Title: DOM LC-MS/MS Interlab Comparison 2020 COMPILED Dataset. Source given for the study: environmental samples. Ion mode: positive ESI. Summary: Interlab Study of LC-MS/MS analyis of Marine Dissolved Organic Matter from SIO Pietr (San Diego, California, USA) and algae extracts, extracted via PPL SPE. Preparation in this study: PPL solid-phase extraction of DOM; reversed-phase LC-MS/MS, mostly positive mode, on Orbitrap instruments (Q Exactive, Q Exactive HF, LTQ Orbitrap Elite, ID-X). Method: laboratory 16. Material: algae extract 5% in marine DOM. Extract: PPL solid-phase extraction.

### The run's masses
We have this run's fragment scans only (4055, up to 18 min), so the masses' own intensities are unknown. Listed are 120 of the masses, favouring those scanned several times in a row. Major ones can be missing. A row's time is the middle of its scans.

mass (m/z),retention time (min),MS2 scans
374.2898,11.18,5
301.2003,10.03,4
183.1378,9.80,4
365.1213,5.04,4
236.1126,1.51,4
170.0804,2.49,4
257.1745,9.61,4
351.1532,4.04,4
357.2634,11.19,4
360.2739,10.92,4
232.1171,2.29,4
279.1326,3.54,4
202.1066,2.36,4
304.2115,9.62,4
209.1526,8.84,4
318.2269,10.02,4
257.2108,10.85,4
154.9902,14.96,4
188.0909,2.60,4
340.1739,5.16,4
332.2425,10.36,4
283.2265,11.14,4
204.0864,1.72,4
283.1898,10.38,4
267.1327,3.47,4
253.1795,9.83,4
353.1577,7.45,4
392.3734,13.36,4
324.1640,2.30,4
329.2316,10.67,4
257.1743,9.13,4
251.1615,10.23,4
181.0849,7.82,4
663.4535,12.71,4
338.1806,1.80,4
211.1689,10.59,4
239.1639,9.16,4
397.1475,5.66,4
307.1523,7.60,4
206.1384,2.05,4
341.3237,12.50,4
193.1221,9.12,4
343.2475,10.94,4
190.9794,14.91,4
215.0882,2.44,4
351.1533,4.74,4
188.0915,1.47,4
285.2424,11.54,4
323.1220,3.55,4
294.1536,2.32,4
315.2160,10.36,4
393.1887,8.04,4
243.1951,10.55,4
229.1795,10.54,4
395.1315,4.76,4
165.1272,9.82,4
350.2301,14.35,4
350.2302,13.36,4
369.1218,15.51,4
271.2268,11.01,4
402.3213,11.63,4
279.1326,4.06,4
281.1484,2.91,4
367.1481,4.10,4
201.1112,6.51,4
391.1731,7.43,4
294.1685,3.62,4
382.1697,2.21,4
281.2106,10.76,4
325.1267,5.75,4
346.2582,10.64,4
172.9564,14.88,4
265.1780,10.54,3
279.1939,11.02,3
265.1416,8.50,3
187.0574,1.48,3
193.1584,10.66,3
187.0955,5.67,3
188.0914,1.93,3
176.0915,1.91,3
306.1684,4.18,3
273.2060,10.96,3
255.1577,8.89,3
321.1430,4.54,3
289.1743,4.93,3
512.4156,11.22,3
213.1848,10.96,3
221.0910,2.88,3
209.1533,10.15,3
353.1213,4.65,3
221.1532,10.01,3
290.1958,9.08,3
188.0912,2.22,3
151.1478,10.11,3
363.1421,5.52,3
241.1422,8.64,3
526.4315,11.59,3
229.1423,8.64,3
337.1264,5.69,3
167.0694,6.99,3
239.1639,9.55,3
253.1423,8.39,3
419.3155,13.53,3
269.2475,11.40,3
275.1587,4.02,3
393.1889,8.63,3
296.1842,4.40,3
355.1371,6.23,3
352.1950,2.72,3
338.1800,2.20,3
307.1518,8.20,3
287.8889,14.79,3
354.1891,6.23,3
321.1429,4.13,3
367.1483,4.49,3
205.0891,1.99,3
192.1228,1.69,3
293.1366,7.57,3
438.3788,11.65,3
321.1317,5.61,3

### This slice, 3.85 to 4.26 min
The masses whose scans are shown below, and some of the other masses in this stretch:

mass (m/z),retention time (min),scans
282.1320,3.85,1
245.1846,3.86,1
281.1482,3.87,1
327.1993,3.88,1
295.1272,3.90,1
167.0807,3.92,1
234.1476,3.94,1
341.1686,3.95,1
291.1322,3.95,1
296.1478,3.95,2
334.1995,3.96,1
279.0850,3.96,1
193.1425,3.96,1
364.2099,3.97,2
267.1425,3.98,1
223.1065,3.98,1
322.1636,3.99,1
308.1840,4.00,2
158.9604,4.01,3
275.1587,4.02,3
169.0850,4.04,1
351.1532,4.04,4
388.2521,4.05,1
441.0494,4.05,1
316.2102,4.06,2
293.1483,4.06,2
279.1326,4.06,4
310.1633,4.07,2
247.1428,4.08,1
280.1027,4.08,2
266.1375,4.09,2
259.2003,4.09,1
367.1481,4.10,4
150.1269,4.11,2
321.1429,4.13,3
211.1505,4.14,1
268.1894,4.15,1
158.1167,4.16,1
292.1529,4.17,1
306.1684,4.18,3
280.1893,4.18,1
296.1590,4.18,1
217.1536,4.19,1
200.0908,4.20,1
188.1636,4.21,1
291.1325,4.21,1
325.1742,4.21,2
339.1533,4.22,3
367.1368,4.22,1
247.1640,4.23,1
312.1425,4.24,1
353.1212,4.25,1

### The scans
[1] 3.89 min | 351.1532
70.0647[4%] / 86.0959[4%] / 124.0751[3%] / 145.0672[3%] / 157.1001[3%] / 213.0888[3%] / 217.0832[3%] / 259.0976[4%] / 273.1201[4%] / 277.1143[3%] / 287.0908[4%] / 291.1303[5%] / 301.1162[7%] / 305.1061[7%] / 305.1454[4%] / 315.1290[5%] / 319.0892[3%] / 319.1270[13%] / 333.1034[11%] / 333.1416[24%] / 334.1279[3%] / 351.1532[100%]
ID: Tentative composition C17H23N2O6+. Confidence 0.85.
Peak assignments:
- m/z 351.1532 C17H23N2O6+ precursor
- m/z 334.1279 C17H20NO6+ loss of NH3
- m/z 333.1416 C17H21N2O5+ loss of H2O
- m/z 319.1270 C16H19N2O5+ loss of CH4O
- m/z 301.1162 C16H17N2O4+
- m/z 287.0908 C16H15O5+
- m/z 273.1201 C12H19NO6+•
- m/z 157.1001 C12H13+
- m/z 124.0751 C7H10NO+
- m/z 86.0959 C5H12N+
- m/z 70.0647 C4H8N+

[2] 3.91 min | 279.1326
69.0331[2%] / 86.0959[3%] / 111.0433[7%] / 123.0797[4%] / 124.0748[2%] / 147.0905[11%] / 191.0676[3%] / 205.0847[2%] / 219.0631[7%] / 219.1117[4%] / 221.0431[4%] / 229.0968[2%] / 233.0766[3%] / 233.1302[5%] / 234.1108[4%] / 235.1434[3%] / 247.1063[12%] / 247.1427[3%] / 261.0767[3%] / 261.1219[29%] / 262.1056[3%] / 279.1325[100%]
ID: The ion is C14H19N2O4+. Confidence 0.97.
Peak assignments:
- m/z 279.1325 C14H19N2O4+ precursor
- m/z 262.1056 C14H16NO4+ loss of NH3
- m/z 261.1219 C14H17N2O3+ loss of H2O
- m/z 247.1063 C13H15N2O3+ loss of CH4O
- m/z 235.1434 C13H19N2O2+ loss of CO2
- m/z 234.1108 C13H16NO3+ loss of CH3NO
- m/z 229.0968 C13H13N2O2+
- m/z 219.1117 C12H15N2O2+ loss of C2H4O2
- m/z 219.0631 C12H11O4+ loss of C2H8N2
- m/z 205.0847 C12H13O3+ loss of C2H6N2O
- m/z 147.0905 C9H11N2+
- m/z 124.0748 C7H10NO+
- m/z 123.0797 C8H11O+
- m/z 111.0433 C6H7O2+
- m/z 86.0959 C5H12N+
- m/z 69.0331 C4H5O+

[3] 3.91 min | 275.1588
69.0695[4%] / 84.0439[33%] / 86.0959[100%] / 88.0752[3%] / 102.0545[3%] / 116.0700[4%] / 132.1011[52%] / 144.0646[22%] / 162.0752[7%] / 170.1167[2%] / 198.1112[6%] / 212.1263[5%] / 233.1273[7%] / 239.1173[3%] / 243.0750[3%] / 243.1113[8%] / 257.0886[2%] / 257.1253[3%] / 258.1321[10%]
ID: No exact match. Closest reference: gamma-Glutamylleucine, CC(C)CC(NC(=O)CCC(N)C(=O)O)C(=O)O ([M+H]+ 261.1445), shifted by +14.0157 (+CH2). Formula C12H22N2O5, [M+H]+. Reads as one more CH2 (methylated form or homolog). Treat the relationship as a lead only.
Peak assignments:
- m/z 258.1321 C12H20NO5+ loss of NH3
- m/z 212.1263 C11H18NO3+ loss of CH5NO2
- m/z 198.1112 C10H16NO3+ loss of C2H7NO2
- m/z 170.1167 C9H16NO2+
- m/z 144.0646 C6H10NO3+
- m/z 132.1011 C6H14NO2+
- m/z 116.0700 C5H10NO2+
- m/z 102.0545 C4H8NO2+
- m/z 86.0959 C5H12N+
- m/z 84.0439 C4H6NO+

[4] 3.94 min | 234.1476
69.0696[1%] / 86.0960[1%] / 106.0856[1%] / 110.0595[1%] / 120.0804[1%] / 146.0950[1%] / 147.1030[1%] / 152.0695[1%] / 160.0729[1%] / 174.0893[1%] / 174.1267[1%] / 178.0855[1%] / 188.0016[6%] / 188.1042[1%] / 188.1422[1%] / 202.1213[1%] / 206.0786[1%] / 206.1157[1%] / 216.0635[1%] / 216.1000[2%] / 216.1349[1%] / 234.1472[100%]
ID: Tentative composition C14H20NO2+. This scan alone may not settle the call.

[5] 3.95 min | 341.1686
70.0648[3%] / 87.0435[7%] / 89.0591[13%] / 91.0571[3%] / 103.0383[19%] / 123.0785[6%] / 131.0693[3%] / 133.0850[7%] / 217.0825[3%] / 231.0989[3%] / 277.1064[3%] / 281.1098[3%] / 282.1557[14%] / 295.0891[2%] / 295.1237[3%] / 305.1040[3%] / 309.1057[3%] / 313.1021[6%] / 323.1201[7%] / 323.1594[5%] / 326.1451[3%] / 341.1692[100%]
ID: Candidate ion formulas, none certain: C16H25N2O6+ 0.10. Small ions: 103.0383 C4H7O3+, 89.0591 C4H9O2+, 87.0435 C4H7O2+, 70.0648 C4H8N+.

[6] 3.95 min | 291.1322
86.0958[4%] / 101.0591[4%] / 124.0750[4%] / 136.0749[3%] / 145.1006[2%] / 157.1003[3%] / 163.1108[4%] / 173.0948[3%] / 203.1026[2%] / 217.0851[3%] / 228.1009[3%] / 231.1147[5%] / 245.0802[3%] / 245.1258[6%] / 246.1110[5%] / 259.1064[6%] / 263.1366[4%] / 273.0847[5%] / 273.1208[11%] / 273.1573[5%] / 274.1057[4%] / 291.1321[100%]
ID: The ion is C15H19N2O4+. This scan alone may not settle the call. Confidence 0.91.
Peak assignments:
- m/z 291.1321 C15H19N2O4+ precursor
- m/z 274.1057 C15H16NO4+ loss of NH3
- m/z 273.1208 C15H17N2O3+ loss of H2O
- m/z 263.1366 C14H19N2O3+ loss of CO
- m/z 259.1064 C14H15N2O3+ loss of CH4O
- m/z 246.1110 C14H16NO3+ loss of CH3NO
- m/z 245.0802 C14H13O4+ loss of CH6N2
- m/z 228.1009 C14H14NO2+ loss of CH5NO2
- m/z 217.0851 C13H13O3+ loss of C2H6N2O
- m/z 203.1026 C8H15N2O4+ loss of C7H4
- m/z 173.0948 C12H13O+
- m/z 163.1108 C11H15O+
- m/z 157.1003 C12H13+
- m/z 145.1006 C11H13+
- m/z 136.0749 C8H10NO+
- m/z 124.0750 C7H10NO+
- m/z 101.0591 C5H9O2+
- m/z 86.0958 C5H12N+

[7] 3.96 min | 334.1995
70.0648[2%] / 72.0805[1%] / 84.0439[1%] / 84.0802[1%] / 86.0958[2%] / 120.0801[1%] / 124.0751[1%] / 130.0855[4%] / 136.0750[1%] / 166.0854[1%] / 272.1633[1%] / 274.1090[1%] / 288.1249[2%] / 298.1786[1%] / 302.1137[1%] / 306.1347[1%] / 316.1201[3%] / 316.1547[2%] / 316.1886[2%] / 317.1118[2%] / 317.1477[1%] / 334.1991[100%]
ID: Tentative composition C19H28NO4+. This scan alone may not settle the call. Confidence 0.87.
Peak assignments:
- m/z 334.1991 C19H28NO4+ precursor
- m/z 316.1886 C19H26NO3+ loss of H2O
- m/z 298.1786 C19H24NO2+ loss of 2 H2O
- m/z 272.1633 C17H22NO2+ loss of C2H6O2
- m/z 166.0854 C9H12NO2+
- m/z 136.0750 C8H10NO+
- m/z 130.0855 C6H12NO2+
- m/z 124.0751 C7H10NO+
- m/z 120.0801 C8H10N+
- m/z 86.0958 C5H12N+
- m/z 84.0802 C5H10N+
- m/z 84.0439 C4H6NO+
- m/z 72.0805 C4H10N+
- m/z 70.0648 C4H8N+

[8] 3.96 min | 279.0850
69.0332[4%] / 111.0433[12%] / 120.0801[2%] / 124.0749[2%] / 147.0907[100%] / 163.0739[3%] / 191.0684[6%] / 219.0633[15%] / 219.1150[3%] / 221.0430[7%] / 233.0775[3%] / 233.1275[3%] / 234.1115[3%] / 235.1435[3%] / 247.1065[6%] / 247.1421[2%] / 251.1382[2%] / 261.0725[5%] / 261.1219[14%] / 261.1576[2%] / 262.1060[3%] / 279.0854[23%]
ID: Candidate ion formulas, none certain: C9H16ClN4O4+ 0.09. Neutral losses: C2H4O2 to 219.0633. Small ions: 147.0907 C9H11N2+.

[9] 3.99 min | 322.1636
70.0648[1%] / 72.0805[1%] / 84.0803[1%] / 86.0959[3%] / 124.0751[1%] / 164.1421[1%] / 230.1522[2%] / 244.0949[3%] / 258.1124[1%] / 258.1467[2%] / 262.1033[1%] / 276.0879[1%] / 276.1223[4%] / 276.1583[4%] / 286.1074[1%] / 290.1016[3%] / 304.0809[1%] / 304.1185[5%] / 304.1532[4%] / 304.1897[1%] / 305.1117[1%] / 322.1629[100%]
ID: C17H24NO5+; most likely C17H23NO5 as [M+H]+. No structure assigned. Confidence 0.86.
Peak assignments:
- m/z 322.1629 C17H24NO5+ precursor
- m/z 304.1532 C17H22NO4+ loss of H2O
- m/z 276.1583 C16H22NO3+ loss of CH2O2
- m/z 276.1223 C15H18NO4+ loss of C2H6O
- m/z 258.1467 C16H20NO2+ loss of CH2O2 + H2O
- m/z 258.1124 C15H16NO3+
- m/z 244.0949 C14H14NO3+
- m/z 230.1522 C15H20NO+ loss of C2H4O4
- m/z 164.1421 C11H18N+
- m/z 124.0751 C7H10NO+
- m/z 86.0959 C5H12N+
- m/z 84.0803 C5H10N+
- m/z 72.0805 C4H10N+
- m/z 70.0648 C4H8N+

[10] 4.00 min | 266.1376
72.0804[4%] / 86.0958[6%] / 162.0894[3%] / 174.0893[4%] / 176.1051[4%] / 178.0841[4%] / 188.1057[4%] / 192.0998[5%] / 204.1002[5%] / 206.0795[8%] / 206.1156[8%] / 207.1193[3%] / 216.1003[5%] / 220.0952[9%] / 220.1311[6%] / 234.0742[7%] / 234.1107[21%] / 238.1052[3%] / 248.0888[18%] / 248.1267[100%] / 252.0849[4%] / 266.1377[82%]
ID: The ion is C14H20NO4+. Confidence 1.00.
Peak assignments:
- m/z 266.1377 C14H20NO4+ precursor
- m/z 248.1267 C14H18NO3+ loss of H2O
- m/z 234.1107 C13H16NO3+ loss of CH4O
- m/z 220.0952 C12H14NO3+ loss of C2H6O
- m/z 216.1003 C13H14NO2+
- m/z 206.1156 C12H16NO2+ loss of C2H4O2
- m/z 206.0795 C11H12NO3+ loss of C3H8O
- m/z 204.1002 C12H14NO2+ loss of C2H6O2
- m/z 86.0958 C5H12N+

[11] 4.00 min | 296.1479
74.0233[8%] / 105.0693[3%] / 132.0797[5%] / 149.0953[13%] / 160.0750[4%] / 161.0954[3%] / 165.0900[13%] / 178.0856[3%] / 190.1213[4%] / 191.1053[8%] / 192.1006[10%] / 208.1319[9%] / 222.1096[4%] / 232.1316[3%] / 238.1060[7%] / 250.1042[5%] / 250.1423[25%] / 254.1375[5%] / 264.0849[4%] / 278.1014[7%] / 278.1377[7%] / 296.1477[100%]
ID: C15H22NO5+; most likely C15H21NO5 as [M+H]+. No structure assigned. Confidence 0.87.
Peak assignments:
- m/z 296.1477 C15H22NO5+ precursor
- m/z 278.1377 C15H20NO4+ loss of H2O
- m/z 254.1375 C13H20NO4+ loss of C2H2O
- m/z 250.1423 C14H20NO3+ loss of CH2O2
- m/z 238.1060 C12H16NO4+ loss of C3H6O
- m/z 232.1316 C14H18NO2+ loss of CH2O2 + H2O
- m/z 208.1319 C12H18NO2+ loss of C3H4O3
- m/z 192.1006 C11H14NO2+
- m/z 191.1053 C12H15O2+
- m/z 190.1213 C12H16NO+
- m/z 178.0856 C10H12NO2+
- m/z 165.0900 C10H13O2+
- m/z 161.0954 C11H13O+
- m/z 160.0750 C10H10NO+
- m/z 149.0953 C10H13O+
- m/z 132.0797 C9H10N+
- m/z 105.0693 C8H9+
- m/z 74.0233 C2H4NO2+

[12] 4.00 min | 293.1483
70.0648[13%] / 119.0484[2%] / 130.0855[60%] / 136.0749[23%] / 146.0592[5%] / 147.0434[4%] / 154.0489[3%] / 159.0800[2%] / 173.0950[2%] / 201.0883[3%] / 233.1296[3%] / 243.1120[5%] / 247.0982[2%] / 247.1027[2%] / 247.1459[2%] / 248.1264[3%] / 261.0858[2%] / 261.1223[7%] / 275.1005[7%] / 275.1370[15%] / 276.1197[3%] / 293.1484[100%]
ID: The ion is C15H21N2O4+. Confidence 1.00. Class: Carboxylic acids and derivatives.
Peak assignments:
- m/z 293.1484 C15H21N2O4+ precursor
- m/z 275.1370 C15H19N2O3+ loss of H2O
- m/z 261.1223 C14H17N2O3+ loss of CH4O
- m/z 248.1264 C14H18NO3+ loss of CH3NO
- m/z 243.1120 C14H15N2O2+
- m/z 154.0489 C7H8NO3+
- m/z 147.0434 C9H7O2+
- m/z 146.0592 C9H8NO+
- m/z 136.0749 C8H10NO+
- m/z 130.0855 C6H12NO2+
- m/z 70.0648 C4H8N+

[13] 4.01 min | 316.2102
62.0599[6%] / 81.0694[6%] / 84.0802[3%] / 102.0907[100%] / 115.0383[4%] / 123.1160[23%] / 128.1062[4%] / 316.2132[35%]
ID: C16H30NO5+; most likely C16H29NO5 as [M+H]+. No structure assigned. Confidence 0.91.
Possible structures for C16H29NO5 [M+H]+ (probability):
- COC(=O)CCC(=O)OCCN1C(C)(C)CC(O)CC1(C)C, p=10%
- CC1(C)CC(OC(=O)CCCC(=O)O)CC(C)(C)N1CCO (in silico), p=3%
- COC(=O)CCC(=O)OC1CC(C)(C)N(CCO)C(C)(C)C1 (in silico), p=3%
- other, p=84%
Peak assignments:
- m/z 316.2132 C16H30NO5+ precursor
- m/z 123.1160 C9H15+
- m/z 102.0907 C5H12NO+
- m/z 81.0694 C6H9+
- m/z 62.0599 C2H8NO+

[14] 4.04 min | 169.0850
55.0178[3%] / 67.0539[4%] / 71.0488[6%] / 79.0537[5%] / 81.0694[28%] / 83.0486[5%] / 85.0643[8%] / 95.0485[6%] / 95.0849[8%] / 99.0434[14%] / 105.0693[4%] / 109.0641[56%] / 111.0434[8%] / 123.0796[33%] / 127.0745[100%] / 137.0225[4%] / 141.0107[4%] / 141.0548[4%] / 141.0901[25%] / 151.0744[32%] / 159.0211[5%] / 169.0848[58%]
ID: The ion is C9H13O3+. This scan alone may not settle the call. Confidence 0.98.
Peak assignments:
- m/z 169.0848 C9H13O3+ precursor
- m/z 151.0744 C9H11O2+ loss of H2O
- m/z 141.0901 C8H13O2+ loss of CO
- m/z 127.0745 C7H11O2+ loss of C2H2O
- m/z 123.0796 C8H11O+ loss of CH2O2
- m/z 111.0434 C6H7O2+ loss of C3H6O
- m/z 109.0641 C7H9O+ loss of C2H4O2
- m/z 99.0434 C5H7O2+ loss of C4H6O
- m/z 95.0849 C7H11+ loss of C2H2O3
- m/z 95.0485 C6H7O+ loss of C3H6O2
- m/z 85.0643 C5H9O+ loss of C4H4O2
- m/z 83.0486 C5H7O+ loss of C4H6O2
- m/z 81.0694 C6H9+ loss of C3H4O3
- m/z 79.0537 C6H7+ loss of C3H6O3
- m/z 71.0488 C4H7O+ loss of C5H6O2

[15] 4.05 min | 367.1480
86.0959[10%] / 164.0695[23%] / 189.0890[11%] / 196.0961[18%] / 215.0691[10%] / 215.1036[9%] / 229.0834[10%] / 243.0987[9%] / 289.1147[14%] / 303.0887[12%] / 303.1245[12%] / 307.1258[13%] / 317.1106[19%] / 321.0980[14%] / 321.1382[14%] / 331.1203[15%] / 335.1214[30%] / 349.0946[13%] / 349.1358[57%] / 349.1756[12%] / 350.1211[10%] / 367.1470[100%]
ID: C17H23N2O7+; most likely C17H22N2O7 as [M+H]+. No structure assigned. This scan alone may not settle the call. Confidence 0.78.
Peak assignments:
- m/z 367.1470 C17H23N2O7+ precursor
- m/z 350.1211 C17H20NO7+ loss of NH3
- m/z 335.1214 C16H19N2O6+ loss of CH4O
- m/z 321.0980 C16H17O7+ loss of CH6N2
- m/z 317.1106 C16H17N2O5+
- m/z 289.1147 C12H19NO7+•
- m/z 215.0691 C13H11O3+
- m/z 196.0961 C10H14NO3+
- m/z 164.0695 C9H10NO2+
- m/z 86.0959 C5H12N+

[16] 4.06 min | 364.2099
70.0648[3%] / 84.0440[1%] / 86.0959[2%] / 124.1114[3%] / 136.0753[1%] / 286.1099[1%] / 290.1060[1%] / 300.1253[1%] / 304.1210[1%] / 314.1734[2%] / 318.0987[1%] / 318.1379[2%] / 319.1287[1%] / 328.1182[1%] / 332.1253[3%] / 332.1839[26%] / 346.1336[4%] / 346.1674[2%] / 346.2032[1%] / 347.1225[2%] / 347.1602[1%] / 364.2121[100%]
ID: Tentative composition C20H30NO5+. Confidence 0.61.
Peak assignments:
- m/z 364.2121 C20H30NO5+ precursor
- m/z 332.1839 C19H26NO4+ loss of CH4O
- m/z 314.1734 C19H24NO3+
- m/z 136.0753 C8H10NO+
- m/z 124.1114 C8H14N+
- m/z 86.0959 C5H12N+
- m/z 70.0648 C4H8N+

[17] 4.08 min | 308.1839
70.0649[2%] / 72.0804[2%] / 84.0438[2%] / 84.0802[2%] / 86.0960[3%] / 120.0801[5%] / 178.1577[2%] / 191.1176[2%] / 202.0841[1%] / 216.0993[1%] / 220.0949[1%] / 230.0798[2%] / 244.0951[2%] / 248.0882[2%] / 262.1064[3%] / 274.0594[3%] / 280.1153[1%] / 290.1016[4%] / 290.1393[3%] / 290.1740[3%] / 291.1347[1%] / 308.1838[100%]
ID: C17H26NO4+; most likely C17H25NO4 as [M+H]+. No structure assigned. This scan alone may not settle the call. Confidence 0.72.
Peak assignments:
- m/z 308.1838 C17H26NO4+ precursor
- m/z 290.1740 C17H24NO3+ loss of H2O
- m/z 220.0949 C12H14NO3+ loss of C5H12O
- m/z 178.1577 C12H20N+
- m/z 120.0801 C8H10N+
- m/z 86.0960 C5H12N+
- m/z 84.0802 C5H10N+
- m/z 84.0438 C4H6NO+
- m/z 72.0804 C4H10N+
- m/z 70.0649 C4H8N+

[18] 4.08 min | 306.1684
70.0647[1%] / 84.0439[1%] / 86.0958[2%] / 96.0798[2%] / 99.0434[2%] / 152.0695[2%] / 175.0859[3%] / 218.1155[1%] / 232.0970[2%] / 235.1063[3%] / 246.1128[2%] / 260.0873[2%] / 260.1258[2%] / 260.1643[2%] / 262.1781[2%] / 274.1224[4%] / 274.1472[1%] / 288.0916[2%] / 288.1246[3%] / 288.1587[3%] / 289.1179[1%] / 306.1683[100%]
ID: Tentative composition C17H24NO4+. This scan alone may not settle the call. Confidence 0.79.
Peak assignments:
- m/z 306.1683 C17H24NO4+ precursor
- m/z 288.1587 C17H22NO3+ loss of H2O
- m/z 262.1781 C16H24NO2+ loss of CO2
- m/z 260.1643 C16H22NO2+ loss of CH2O2
- m/z 260.1258 C15H18NO3+ loss of C2H6O
- m/z 246.1128 C14H16NO3+ loss of C3H8O
- m/z 232.0970 C13H14NO3+ loss of C4H10O
- m/z 218.1155 C13H16NO2+ loss of C4H8O2
- m/z 152.0695 C8H10NO2+
- m/z 99.0434 C5H7O2+
- m/z 96.0798 C6H10N+
- m/z 86.0958 C5H12N+
- m/z 84.0439 C4H6NO+
- m/z 70.0647 C4H8N+

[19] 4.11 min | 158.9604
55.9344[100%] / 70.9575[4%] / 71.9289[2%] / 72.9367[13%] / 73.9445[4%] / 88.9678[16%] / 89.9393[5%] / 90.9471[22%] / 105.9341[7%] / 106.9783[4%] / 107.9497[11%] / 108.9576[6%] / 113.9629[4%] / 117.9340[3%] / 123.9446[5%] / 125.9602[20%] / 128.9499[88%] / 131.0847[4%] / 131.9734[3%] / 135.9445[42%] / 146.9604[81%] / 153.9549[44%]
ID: Reads as inorganic or metal-containing ion. Confidence 0.80.

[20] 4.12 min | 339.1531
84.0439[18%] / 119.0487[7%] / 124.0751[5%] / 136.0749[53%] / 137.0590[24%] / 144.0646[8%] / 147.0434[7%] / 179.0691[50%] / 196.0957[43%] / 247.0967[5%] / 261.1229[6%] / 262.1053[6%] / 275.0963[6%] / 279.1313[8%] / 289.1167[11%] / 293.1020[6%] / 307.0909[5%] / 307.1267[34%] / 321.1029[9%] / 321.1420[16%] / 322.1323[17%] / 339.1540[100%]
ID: Tentatively COC(=O)C(N)CCC(=O)NC(Cc1ccc(O)cc1)C(=O)OC or a related isomer (C16H22N2O6, [M+H]+). Confidence 0.52.
Possible structures for C16H22N2O6 [M+H]+ (probability):
- COC(=O)C(N)CCC(=O)NC(Cc1ccc(O)cc1)C(=O)OC, p=24%
- other, p=76%
Peak assignments:
- m/z 339.1540 C16H23N2O6+ precursor
- m/z 321.1420 C16H21N2O5+ loss of H2O
- m/z 307.1267 C15H19N2O5+ loss of CH4O
- m/z 293.1020 C15H17O6+ loss of CH6N2
- m/z 289.1167 C15H17N2O4+
- m/z 279.1313 C14H19N2O4+ loss of C2H4O2
- m/z 262.1053 C14H16NO4+ loss of C2H7NO2
- m/z 261.1229 C14H17N2O3+ loss of C2H6O3
- m/z 247.0967 C14H15O4+ loss of C2H8N2O2
- m/z 196.0957 C10H14NO3+
- m/z 179.0691 C10H11O3+
- m/z 147.0434 C9H7O2+
- m/z 144.0646 C6H10NO3+
- m/z 137.0590 C8H9O2+
- m/z 136.0749 C8H10NO+
- m/z 124.0751 C7H10NO+
- m/z 119.0487 C8H7O+
- m/z 84.0439 C4H6NO+

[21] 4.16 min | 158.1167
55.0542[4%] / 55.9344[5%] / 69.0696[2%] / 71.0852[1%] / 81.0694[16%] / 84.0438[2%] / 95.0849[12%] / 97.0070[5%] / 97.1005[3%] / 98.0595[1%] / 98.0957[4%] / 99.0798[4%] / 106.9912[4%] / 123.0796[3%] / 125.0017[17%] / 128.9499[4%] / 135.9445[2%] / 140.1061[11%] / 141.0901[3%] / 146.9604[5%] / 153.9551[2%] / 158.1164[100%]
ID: The ion is C8H16NO2+. Confidence 0.92.
Peak assignments:
- m/z 158.1164 C8H16NO2+ precursor
- m/z 141.0901 C8H13O2+ loss of NH3
- m/z 140.1061 C8H14NO+ loss of H2O
- m/z 123.0796 C8H11O+ loss of H2O + NH3
- m/z 99.0798 C6H11O+ loss of C2H5NO
- m/z 98.0957 C6H12N+ loss of C2H4O2
- m/z 98.0595 C5H8NO+ loss of C3H8O
- m/z 97.1005 C7H13+ loss of CH3NO2
- m/z 95.0849 C7H11+ loss of CH5NO2
- m/z 84.0438 C4H6NO+ loss of C4H10O
- m/z 81.0694 C6H9+ loss of C2H7NO2
- m/z 71.0852 C5H11+ loss of C3H5NO2
- m/z 69.0696 C5H9+ loss of C3H7NO2
- m/z 55.0542 C4H7+

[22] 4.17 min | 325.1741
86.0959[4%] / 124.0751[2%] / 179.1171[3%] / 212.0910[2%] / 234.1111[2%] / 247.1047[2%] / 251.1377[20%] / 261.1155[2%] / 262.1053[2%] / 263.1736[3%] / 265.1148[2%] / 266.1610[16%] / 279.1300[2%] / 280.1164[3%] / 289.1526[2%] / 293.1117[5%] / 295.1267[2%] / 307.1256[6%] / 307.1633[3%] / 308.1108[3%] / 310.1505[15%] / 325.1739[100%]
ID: Tentative composition C16H25N2O5+. Confidence 0.69.
Peak assignments:
- m/z 325.1739 C16H25N2O5+ precursor
- m/z 310.1505 C15H22N2O5+•
- m/z 307.1633 C16H23N2O4+ loss of H2O
- m/z 295.1267 C14H19N2O5+ loss of C2H6
- m/z 289.1526 C16H21N2O3+ loss of 2 H2O
- m/z 280.1164 C14H18NO5+ loss of C2H7N
- m/z 266.1610 C14H22N2O3+•
- m/z 263.1736 C15H23N2O2+ loss of CH2O3
- m/z 262.1053 C14H16NO4+
- m/z 251.1377 C13H19N2O3+ loss of C3H6O2
- m/z 234.1111 C13H16NO3+ loss of C3H9NO2
- m/z 212.0910 C10H14NO4+
- m/z 179.1171 C10H15N2O+
- m/z 124.0751 C7H10NO+
- m/z 86.0959 C5H12N+

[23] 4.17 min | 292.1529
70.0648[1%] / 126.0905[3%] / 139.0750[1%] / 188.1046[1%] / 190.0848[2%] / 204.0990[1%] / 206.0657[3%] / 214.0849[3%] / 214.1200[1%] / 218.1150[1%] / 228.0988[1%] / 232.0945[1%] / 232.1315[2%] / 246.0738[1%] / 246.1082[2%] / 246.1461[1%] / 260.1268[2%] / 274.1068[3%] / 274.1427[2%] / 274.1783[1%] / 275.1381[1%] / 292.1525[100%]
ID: Tentative composition C16H22NO4+. Confidence 0.77.
Peak assignments:
- m/z 292.1525 C16H22NO4+ precursor
- m/z 274.1427 C16H20NO3+ loss of H2O
- m/z 260.1268 C15H18NO3+ loss of CH4O
- m/z 232.1315 C14H18NO2+ loss of C2H4O2
- m/z 214.0849 C13H12NO2+
- m/z 190.0848 C11H12NO2+
- m/z 139.0750 C8H11O2+
- m/z 126.0905 C7H12NO+
- m/z 70.0648 C4H8N+

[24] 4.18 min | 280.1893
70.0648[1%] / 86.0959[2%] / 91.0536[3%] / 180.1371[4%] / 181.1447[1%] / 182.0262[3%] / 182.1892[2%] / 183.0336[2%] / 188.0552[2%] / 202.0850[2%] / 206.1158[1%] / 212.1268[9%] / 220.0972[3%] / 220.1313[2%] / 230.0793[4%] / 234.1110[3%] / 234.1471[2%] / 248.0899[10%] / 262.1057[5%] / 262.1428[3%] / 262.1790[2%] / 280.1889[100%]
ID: Tentative composition C16H26NO3+.

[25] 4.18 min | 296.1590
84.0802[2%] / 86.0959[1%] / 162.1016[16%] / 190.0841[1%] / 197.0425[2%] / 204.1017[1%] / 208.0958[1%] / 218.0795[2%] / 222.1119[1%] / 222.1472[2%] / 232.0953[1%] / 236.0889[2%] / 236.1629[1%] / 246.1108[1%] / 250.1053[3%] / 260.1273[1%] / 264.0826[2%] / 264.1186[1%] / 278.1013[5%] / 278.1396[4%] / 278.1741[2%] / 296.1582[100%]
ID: Small ions: 162.1016 C9H12N3+, 86.0959 C5H12N+, 84.0802 C5H10N+.

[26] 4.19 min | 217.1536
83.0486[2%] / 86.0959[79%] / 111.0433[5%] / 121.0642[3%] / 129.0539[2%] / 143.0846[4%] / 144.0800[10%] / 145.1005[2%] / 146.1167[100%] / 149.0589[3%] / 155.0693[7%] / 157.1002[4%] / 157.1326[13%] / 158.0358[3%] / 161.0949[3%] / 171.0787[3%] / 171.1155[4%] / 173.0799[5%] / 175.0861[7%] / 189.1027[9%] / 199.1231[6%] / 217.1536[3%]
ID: Tentative composition C10H21N2O3+. The call may need more than this one scan. Confidence 0.54.
Peak assignments:
- m/z 217.1536 C10H21N2O3+ precursor
- m/z 157.1326 C8H17N2O+ loss of C2H4O2
- m/z 146.1167 C7H16NO2+ loss of C3H5NO
- m/z 111.0433 C6H7O2+
- m/z 86.0959 C5H12N+

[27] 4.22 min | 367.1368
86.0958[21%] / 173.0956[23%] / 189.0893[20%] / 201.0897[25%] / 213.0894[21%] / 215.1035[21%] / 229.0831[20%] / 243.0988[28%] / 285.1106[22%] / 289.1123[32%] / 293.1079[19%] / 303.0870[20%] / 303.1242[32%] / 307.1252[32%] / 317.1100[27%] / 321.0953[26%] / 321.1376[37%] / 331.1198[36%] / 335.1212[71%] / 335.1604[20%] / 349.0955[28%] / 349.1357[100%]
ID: Neutral losses: C2H6O to 321.0953. Small ions: 86.0958 C5H12N+.

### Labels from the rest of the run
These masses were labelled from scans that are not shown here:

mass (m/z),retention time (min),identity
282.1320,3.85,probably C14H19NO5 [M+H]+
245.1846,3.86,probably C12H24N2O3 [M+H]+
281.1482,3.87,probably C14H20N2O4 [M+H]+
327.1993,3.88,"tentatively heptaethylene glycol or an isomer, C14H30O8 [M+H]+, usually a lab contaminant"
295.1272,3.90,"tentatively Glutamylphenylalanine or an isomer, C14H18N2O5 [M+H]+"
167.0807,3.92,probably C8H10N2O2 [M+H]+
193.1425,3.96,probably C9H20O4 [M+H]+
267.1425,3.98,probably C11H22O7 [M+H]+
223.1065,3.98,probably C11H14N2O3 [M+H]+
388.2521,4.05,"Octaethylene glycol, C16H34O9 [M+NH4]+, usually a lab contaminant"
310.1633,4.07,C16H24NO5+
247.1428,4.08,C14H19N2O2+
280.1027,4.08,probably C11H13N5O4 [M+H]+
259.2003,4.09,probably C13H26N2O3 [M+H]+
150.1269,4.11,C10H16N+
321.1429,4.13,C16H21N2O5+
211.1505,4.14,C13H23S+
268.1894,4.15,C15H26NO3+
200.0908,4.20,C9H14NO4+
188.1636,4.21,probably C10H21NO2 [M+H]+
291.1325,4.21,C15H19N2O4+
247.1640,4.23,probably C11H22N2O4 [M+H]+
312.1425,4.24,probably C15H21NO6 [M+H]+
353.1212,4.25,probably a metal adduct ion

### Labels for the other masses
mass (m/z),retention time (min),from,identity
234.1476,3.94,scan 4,tentatively C14H20NO2+
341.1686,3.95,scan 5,unlabelled
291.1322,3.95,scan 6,probably C15H19N2O4+
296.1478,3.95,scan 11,probably C15H21NO5 [M+H]+
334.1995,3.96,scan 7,tentatively C19H28NO4+
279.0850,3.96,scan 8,unlabelled
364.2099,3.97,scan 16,tentatively C20H30NO5+
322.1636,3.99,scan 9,probably C17H23NO5 [M+H]+
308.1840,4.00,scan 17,probably C17H25NO4 [M+H]+
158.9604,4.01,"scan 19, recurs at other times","probably an inorganic or metal-containing ion (perhaps background, or a peak's tail)"
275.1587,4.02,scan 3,probably C12H22N2O5 [M+H]+
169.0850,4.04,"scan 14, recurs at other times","probably C9H13O3+ (perhaps background, or a peak's tail)"
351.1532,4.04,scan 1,tentatively C17H23N2O6+
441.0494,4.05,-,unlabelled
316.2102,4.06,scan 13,probably C16H29NO5 [M+H]+
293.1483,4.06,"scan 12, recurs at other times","C15H21N2O4+ (perhaps background, or a peak's tail)"
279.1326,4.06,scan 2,C14H19N2O4+
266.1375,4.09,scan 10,C14H20NO4+
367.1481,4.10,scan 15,probably C17H22N2O7 [M+H]+
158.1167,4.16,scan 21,C8H16NO2+
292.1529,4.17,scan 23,tentatively C16H22NO4+
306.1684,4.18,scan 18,tentatively C17H24NO4+
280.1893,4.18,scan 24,tentatively C16H26NO3+
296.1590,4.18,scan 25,unlabelled
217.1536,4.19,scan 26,tentatively C10H21N2O3+
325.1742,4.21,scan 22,tentatively C16H25N2O5+
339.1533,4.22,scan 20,"tentatively COC(=O)C(N)CCC(=O)NC(Cc1ccc(O)cc1)C(=O)OC or an isomer, C16H22N2O6 [M+H]+"
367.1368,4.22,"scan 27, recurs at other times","unlabelled (perhaps background, or a peak's tail)"